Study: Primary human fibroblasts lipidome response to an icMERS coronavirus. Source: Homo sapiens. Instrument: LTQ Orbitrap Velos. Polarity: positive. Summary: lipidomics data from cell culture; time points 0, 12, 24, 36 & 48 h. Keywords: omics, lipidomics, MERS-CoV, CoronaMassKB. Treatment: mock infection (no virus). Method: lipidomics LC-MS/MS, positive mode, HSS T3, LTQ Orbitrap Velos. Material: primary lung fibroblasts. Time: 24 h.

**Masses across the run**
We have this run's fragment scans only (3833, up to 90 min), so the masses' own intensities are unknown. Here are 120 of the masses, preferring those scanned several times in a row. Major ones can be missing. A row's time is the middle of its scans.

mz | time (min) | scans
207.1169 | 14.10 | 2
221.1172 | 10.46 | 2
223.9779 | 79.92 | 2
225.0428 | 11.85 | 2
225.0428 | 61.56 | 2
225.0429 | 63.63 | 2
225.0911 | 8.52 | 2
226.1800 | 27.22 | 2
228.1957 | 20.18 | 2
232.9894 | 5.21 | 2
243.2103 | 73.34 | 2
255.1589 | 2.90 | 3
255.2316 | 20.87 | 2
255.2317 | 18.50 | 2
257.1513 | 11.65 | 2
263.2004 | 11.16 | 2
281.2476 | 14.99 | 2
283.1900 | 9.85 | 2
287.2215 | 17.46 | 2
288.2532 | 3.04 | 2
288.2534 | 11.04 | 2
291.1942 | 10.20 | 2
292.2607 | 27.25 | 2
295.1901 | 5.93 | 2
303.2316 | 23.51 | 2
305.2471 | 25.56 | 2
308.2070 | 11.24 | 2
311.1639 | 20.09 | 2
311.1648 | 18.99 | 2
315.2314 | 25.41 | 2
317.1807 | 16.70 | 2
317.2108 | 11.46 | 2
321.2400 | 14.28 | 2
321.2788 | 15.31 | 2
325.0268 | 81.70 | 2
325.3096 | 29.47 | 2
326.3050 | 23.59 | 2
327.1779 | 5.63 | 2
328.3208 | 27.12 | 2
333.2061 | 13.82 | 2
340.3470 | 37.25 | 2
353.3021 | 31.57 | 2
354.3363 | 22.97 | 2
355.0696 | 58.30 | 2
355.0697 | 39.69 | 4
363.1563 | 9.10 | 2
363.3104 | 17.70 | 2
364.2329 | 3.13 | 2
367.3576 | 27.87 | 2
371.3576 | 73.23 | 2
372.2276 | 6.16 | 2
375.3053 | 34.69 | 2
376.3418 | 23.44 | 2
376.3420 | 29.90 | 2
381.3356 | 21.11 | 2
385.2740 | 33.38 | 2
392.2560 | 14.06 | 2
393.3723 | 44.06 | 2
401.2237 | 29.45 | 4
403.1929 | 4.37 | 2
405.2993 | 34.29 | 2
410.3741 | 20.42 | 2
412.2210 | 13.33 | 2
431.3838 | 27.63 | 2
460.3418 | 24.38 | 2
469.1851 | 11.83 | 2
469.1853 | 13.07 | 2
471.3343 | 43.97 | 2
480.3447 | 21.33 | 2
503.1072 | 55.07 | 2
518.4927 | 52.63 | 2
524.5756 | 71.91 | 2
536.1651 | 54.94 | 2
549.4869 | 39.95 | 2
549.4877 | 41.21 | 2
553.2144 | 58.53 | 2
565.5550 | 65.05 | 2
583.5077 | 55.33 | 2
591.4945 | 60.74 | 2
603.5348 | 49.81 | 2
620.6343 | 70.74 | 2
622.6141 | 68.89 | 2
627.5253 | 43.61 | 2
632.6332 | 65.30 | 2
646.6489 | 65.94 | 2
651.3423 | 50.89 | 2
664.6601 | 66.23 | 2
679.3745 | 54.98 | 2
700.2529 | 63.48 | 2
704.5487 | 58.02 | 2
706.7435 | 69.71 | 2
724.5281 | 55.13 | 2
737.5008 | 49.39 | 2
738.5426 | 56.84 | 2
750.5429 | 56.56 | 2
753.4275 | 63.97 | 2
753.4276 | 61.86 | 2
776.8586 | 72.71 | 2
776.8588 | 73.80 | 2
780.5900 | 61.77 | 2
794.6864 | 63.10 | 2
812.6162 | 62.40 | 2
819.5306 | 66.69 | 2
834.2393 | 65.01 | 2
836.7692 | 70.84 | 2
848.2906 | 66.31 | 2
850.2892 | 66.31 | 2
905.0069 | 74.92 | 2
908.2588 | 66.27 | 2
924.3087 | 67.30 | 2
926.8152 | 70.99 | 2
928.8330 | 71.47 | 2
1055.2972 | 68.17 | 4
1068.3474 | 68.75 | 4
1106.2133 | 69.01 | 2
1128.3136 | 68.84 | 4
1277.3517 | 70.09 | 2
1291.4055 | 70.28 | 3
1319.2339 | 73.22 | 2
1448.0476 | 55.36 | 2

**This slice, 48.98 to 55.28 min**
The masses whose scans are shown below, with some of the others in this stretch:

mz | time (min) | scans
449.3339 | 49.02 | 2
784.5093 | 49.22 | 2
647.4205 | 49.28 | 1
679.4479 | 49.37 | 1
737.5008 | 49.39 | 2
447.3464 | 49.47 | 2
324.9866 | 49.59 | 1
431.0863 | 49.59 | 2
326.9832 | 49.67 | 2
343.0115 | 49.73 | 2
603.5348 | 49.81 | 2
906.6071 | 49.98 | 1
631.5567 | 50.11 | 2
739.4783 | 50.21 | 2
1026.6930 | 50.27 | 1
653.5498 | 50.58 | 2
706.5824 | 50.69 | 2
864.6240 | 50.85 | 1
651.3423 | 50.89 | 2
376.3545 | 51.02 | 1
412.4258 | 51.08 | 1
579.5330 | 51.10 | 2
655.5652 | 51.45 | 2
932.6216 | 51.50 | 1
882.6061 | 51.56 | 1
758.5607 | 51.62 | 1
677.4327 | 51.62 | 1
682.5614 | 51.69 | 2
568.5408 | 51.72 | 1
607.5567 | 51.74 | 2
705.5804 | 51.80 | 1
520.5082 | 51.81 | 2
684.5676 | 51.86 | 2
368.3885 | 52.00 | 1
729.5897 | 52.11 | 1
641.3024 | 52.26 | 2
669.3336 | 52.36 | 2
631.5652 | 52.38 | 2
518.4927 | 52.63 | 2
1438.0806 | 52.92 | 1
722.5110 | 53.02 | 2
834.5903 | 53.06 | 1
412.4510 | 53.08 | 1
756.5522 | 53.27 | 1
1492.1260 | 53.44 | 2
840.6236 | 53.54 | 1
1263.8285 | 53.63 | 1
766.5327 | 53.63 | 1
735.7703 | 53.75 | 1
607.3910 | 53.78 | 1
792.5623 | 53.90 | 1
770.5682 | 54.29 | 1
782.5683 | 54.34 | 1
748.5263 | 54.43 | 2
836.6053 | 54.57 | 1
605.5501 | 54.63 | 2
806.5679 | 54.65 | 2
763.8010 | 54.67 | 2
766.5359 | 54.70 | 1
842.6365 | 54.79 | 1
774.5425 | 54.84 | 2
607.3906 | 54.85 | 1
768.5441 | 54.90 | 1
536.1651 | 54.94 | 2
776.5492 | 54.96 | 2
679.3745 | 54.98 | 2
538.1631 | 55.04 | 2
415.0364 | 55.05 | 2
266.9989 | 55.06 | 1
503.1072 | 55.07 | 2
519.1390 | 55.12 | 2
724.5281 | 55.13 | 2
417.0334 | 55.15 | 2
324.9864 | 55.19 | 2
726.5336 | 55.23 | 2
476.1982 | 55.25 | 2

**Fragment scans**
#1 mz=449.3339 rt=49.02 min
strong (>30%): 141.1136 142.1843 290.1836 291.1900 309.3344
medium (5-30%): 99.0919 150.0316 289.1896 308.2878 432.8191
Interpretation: By mass alone: 141.1136 C6H13N4+, 99.0919 C5H11N2+.

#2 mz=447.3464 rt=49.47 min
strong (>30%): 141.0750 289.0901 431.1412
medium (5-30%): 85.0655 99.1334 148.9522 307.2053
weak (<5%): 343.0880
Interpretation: Best ion formula, uncertain: C28H47O4+. Much of the strong signal is not assigned to this ion.

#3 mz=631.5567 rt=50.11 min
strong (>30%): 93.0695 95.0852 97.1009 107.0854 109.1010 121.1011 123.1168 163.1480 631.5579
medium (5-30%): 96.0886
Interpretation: By mass alone: 121.1011 C9H13+, 109.1010 C8H13+, 107.0854 C8H11+, 95.0852 C7H11+, 93.0695 C7H9+. Candidate ion formulas, none certain: C43H71N2O+ 0.09.

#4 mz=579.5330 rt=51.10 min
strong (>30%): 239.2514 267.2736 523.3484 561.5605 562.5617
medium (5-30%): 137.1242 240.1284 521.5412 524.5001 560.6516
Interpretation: Ion formula C37H71O4+; adduct and structure open. This scan alone may not settle the call. Much of the strong signal is not assigned to this ion.

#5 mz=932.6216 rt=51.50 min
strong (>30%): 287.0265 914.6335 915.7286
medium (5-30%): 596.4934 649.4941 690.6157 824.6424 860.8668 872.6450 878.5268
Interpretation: Best ion formula, uncertain: C49H91NO13P+. Confidence 0.58.

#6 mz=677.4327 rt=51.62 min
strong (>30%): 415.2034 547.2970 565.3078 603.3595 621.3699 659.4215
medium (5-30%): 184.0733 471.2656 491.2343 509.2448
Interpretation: Losses from the precursor: H2O to 659.4215, C4H8 to 621.3699. Peaks explained: 621.3699 C38H54O5P+, 565.3078 C34H46O5P+. Best ion formula, uncertain: C42H62O5P+. Confidence 0.51.

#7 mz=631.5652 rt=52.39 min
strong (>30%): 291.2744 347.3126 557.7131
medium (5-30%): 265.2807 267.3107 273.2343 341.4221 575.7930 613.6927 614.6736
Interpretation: Best ion formula, uncertain: C41H75O4+. Much of the strong signal is not assigned to this ion.

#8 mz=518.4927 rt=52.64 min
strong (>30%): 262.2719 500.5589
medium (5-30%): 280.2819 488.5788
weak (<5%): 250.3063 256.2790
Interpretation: Ion formula C34H64NO2+; adduct and structure open. This scan alone may not settle the call. Much of the strong signal is not assigned to this ion.

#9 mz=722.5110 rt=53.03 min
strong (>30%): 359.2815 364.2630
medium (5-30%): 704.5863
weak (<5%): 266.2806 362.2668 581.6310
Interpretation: Best ion formula, uncertain: C41H73NO7P+. Confidence 0.72.

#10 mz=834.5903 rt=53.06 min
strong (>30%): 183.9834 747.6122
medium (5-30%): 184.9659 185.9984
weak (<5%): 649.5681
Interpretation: Best ion formula, uncertain: C48H83NO8P+. What was isolated is the M+2 isotope of that ion.

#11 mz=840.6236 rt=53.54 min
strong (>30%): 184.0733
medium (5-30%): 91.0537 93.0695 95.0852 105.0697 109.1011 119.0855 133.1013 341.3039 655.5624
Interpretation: By mass alone: 119.0855 C9H11+, 109.1011 C8H13+, 105.0697 C8H9+, 95.0852 C7H11+, 91.0537 C7H7+.

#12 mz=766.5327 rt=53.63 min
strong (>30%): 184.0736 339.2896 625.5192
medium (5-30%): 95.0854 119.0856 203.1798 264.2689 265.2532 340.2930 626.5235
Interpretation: By mass alone: 119.0856 C9H11+, 95.0854 C7H11+.

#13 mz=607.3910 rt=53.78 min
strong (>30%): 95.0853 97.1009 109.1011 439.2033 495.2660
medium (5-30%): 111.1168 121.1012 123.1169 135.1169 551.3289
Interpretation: Losses from the precursor: C4H8 to 551.3289. C38H56O4P+; most likely C38H55O4P as [M+H]+. No structure assigned. Confidence 0.79.
Structure candidates for C38H55O4P [M+H]+, most likely first: CC(C)(C)c1ccc(OP(=O)(Oc2ccc(C(C)(C)C)cc2C(C)(C)C)Oc2ccc(C(C)(C)C)cc2C(C)(C)C)cc1 (in silico) (0.15); (2-tert-butylphenyl) bis(2,4-ditert-butylphenyl) phosphate, CC(C)(C)c1ccc(OP(=O)(Oc2ccccc2C(C)(C)C)Oc2ccc(C(C)(C)C)cc2C(C)(C)C)c(C(C)(C)C)c1 (0.06); other (0.79)

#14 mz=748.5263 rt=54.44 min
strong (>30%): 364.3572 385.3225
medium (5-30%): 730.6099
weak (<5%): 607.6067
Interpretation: A weak lead: PE 38:5, C43H76NO8P, [M+H-H2O]+. Confidence 0.63.

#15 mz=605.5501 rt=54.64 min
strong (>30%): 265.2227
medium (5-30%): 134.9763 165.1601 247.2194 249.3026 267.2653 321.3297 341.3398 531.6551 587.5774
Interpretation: Ion formula C39H73O4+; adduct and structure open. This scan alone may not settle the call. Much of the strong signal is not assigned to this ion.

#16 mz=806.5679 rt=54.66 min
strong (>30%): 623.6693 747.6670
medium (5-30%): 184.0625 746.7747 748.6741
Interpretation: Best ion formula, uncertain: C46H81NO8P+. Much of the strong signal is not assigned to this ion.

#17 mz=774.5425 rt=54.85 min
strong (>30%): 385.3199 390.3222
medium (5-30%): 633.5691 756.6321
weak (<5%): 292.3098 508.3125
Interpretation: Best ion formula, uncertain: C45H77NO7P+.

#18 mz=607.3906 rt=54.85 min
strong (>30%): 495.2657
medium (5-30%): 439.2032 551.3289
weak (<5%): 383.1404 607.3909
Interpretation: Losses from the precursor: C4H8 to 551.3289. Peaks explained: 551.3289 C34H48O4P+, 495.2657 C30H40O4P+. C38H56O4P+; most likely C38H55O4P as [M+H]+. No structure assigned. Confidence 0.88. Likely class: Organic phosphoric acids and derivatives.
Structure candidates for C38H55O4P [M+H]+, most likely first: CC(C)(C)c1ccc(OP(=O)(Oc2ccc(C(C)(C)C)cc2C(C)(C)C)Oc2ccc(C(C)(C)C)cc2C(C)(C)C)cc1 (in silico) (0.16); (2-tert-butylphenyl) bis(2,4-ditert-butylphenyl) phosphate, CC(C)(C)c1ccc(OP(=O)(Oc2ccccc2C(C)(C)C)Oc2ccc(C(C)(C)C)cc2C(C)(C)C)c(C(C)(C)C)c1 (0.04); other (0.80)

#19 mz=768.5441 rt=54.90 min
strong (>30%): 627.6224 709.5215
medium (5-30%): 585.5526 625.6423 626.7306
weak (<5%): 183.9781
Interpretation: Best ion formula, uncertain: C43H77NO8P+. What was isolated is the M+2 isotope of that ion.

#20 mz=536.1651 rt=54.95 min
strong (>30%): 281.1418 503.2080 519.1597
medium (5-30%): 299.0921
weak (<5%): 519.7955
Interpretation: Likely siloxane background ion. This scan alone may not settle the call. Confidence 0.93.

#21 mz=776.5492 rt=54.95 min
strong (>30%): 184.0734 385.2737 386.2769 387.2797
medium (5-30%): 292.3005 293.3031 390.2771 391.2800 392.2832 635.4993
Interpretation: Best ion formula, uncertain: C45H77NO7P+. What was isolated is the M+2 isotope of that ion. Confidence 0.55.

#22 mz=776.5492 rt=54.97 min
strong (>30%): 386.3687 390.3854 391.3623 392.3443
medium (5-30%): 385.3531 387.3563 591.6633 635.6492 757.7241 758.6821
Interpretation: Best ion formula, uncertain: C45H77NO7P+. What was isolated is the M+2 isotope of that ion.

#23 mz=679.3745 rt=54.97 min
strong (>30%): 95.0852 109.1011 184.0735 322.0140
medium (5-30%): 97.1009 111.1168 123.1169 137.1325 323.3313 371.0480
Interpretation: By mass alone: 123.1169 C9H15+, 111.1168 C8H15+, 109.1011 C8H13+, 97.1009 C7H13+, 95.0852 C7H11+.

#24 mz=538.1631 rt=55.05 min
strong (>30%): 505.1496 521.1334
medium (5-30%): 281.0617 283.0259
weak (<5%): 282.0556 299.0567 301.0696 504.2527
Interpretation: No confident match or formula.

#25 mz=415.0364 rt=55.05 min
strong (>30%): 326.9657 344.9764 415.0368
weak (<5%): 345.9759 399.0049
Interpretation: Likely inorganic or metal-containing ion. Confidence 0.80.

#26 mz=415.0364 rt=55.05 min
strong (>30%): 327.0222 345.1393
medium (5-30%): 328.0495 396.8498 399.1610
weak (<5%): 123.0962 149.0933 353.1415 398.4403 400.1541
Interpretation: Likely inorganic or metal-containing ion. This scan alone may not settle the call. Confidence 0.78.

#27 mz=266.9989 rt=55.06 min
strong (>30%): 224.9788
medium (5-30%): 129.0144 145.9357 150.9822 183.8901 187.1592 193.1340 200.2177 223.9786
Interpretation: Likely inorganic or metal-containing ion. Confidence 0.65.

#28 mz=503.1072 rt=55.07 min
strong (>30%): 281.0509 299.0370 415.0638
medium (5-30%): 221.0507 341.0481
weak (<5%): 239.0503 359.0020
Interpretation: Likely siloxane background ion. This scan alone may not settle the call. Confidence 0.93.

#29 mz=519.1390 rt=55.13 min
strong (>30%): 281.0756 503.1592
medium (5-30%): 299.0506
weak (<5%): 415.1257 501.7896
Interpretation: Likely siloxane background ion. This scan alone may not settle the call. Confidence 0.93.

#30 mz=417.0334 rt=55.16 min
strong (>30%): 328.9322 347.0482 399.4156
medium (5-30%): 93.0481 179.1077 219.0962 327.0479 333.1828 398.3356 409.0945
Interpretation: Likely inorganic or metal-containing ion. This scan alone may not settle the call. Confidence 0.78.

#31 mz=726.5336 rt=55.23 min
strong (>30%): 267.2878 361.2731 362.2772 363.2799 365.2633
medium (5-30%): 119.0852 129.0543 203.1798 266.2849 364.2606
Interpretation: Best ion formula, uncertain: C41H75NO7P+. What was isolated is the M+2 isotope of that ion. Confidence 0.82.

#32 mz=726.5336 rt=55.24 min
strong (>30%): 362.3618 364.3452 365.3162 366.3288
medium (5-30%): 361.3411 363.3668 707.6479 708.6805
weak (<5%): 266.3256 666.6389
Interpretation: Best ion formula, uncertain: C41H75NO7P+. What was isolated is the M+2 isotope of that ion.

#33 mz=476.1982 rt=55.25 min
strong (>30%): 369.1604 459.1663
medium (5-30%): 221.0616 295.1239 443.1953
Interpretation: Likely siloxane background ion. This scan alone may not settle the call. Confidence 0.93.

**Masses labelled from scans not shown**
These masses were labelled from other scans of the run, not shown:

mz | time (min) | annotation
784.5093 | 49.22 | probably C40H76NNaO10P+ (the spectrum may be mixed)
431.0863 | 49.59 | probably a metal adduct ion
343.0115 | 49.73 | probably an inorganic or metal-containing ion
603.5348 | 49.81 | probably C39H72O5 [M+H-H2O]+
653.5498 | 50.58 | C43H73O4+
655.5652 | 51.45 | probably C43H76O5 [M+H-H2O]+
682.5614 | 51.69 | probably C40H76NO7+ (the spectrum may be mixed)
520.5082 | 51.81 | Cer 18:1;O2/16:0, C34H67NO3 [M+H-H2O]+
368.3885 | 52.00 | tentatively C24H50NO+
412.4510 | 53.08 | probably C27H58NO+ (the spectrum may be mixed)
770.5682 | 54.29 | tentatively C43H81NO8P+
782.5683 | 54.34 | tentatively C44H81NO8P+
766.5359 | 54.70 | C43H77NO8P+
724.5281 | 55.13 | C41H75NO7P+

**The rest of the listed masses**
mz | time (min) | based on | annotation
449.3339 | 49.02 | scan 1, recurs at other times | unlabelled (perhaps background, or a peak's tail)
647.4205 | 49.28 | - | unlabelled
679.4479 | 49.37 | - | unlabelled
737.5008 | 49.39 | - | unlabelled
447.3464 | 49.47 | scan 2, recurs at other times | tentatively C28H47O4+ (the spectrum may be mixed) (perhaps background, or a peak's tail)
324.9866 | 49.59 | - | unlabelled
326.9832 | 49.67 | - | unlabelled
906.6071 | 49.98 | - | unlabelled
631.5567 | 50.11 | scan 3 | unlabelled
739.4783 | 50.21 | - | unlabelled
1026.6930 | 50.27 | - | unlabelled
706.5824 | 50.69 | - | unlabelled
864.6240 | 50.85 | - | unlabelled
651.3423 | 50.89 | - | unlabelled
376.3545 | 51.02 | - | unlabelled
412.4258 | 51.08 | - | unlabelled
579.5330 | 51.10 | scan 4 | probably C37H71O4+ (the spectrum may be mixed)
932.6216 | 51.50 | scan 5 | tentatively C49H91NO13P+
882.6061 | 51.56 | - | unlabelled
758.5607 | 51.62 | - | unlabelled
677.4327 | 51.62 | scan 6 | tentatively C42H62O5P+
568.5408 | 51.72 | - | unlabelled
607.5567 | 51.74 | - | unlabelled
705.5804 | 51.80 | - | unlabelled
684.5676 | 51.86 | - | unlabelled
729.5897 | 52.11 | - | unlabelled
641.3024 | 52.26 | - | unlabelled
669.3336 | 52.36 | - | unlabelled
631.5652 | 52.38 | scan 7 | tentatively C41H75O4+ (the spectrum may be mixed)
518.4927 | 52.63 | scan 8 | probably C34H64NO2+ (the spectrum may be mixed)
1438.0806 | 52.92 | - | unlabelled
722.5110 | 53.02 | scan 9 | tentatively C41H73NO7P+
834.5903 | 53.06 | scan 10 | perhaps an isotope peak of C48H83NO8P+
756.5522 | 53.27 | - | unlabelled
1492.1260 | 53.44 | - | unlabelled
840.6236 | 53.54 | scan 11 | unlabelled
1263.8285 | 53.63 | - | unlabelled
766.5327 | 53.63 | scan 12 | unlabelled
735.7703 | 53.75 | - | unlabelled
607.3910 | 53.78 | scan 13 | probably C38H55O4P [M+H]+
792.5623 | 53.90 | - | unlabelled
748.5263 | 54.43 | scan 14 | tentatively PE 38:5, C43H76NO8P [M+H-H2O]+
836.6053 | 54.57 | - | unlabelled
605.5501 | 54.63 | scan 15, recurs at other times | probably C39H73O4+ (the spectrum may be mixed) (perhaps background, or a peak's tail)
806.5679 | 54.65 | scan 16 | tentatively C46H81NO8P+ (the spectrum may be mixed)
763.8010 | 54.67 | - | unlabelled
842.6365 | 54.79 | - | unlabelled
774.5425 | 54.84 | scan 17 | tentatively C45H77NO7P+
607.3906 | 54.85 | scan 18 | probably C38H55O4P [M+H]+
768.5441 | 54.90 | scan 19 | perhaps an isotope peak of C43H77NO8P+
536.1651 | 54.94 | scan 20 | probably a siloxane background ion
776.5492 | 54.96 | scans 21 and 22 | perhaps an isotope peak of C45H77NO7P+
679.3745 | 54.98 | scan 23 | unlabelled
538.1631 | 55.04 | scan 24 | unlabelled
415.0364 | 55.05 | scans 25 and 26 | probably an inorganic or metal-containing ion
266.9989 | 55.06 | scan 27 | probably an inorganic or metal-containing ion
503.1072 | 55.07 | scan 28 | probably a siloxane background ion
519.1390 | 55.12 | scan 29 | probably a siloxane background ion
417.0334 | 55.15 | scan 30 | probably an inorganic or metal-containing ion
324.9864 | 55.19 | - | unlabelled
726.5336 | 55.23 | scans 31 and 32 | perhaps an isotope peak of C41H75NO7P+
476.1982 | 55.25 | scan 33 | probably a siloxane background ion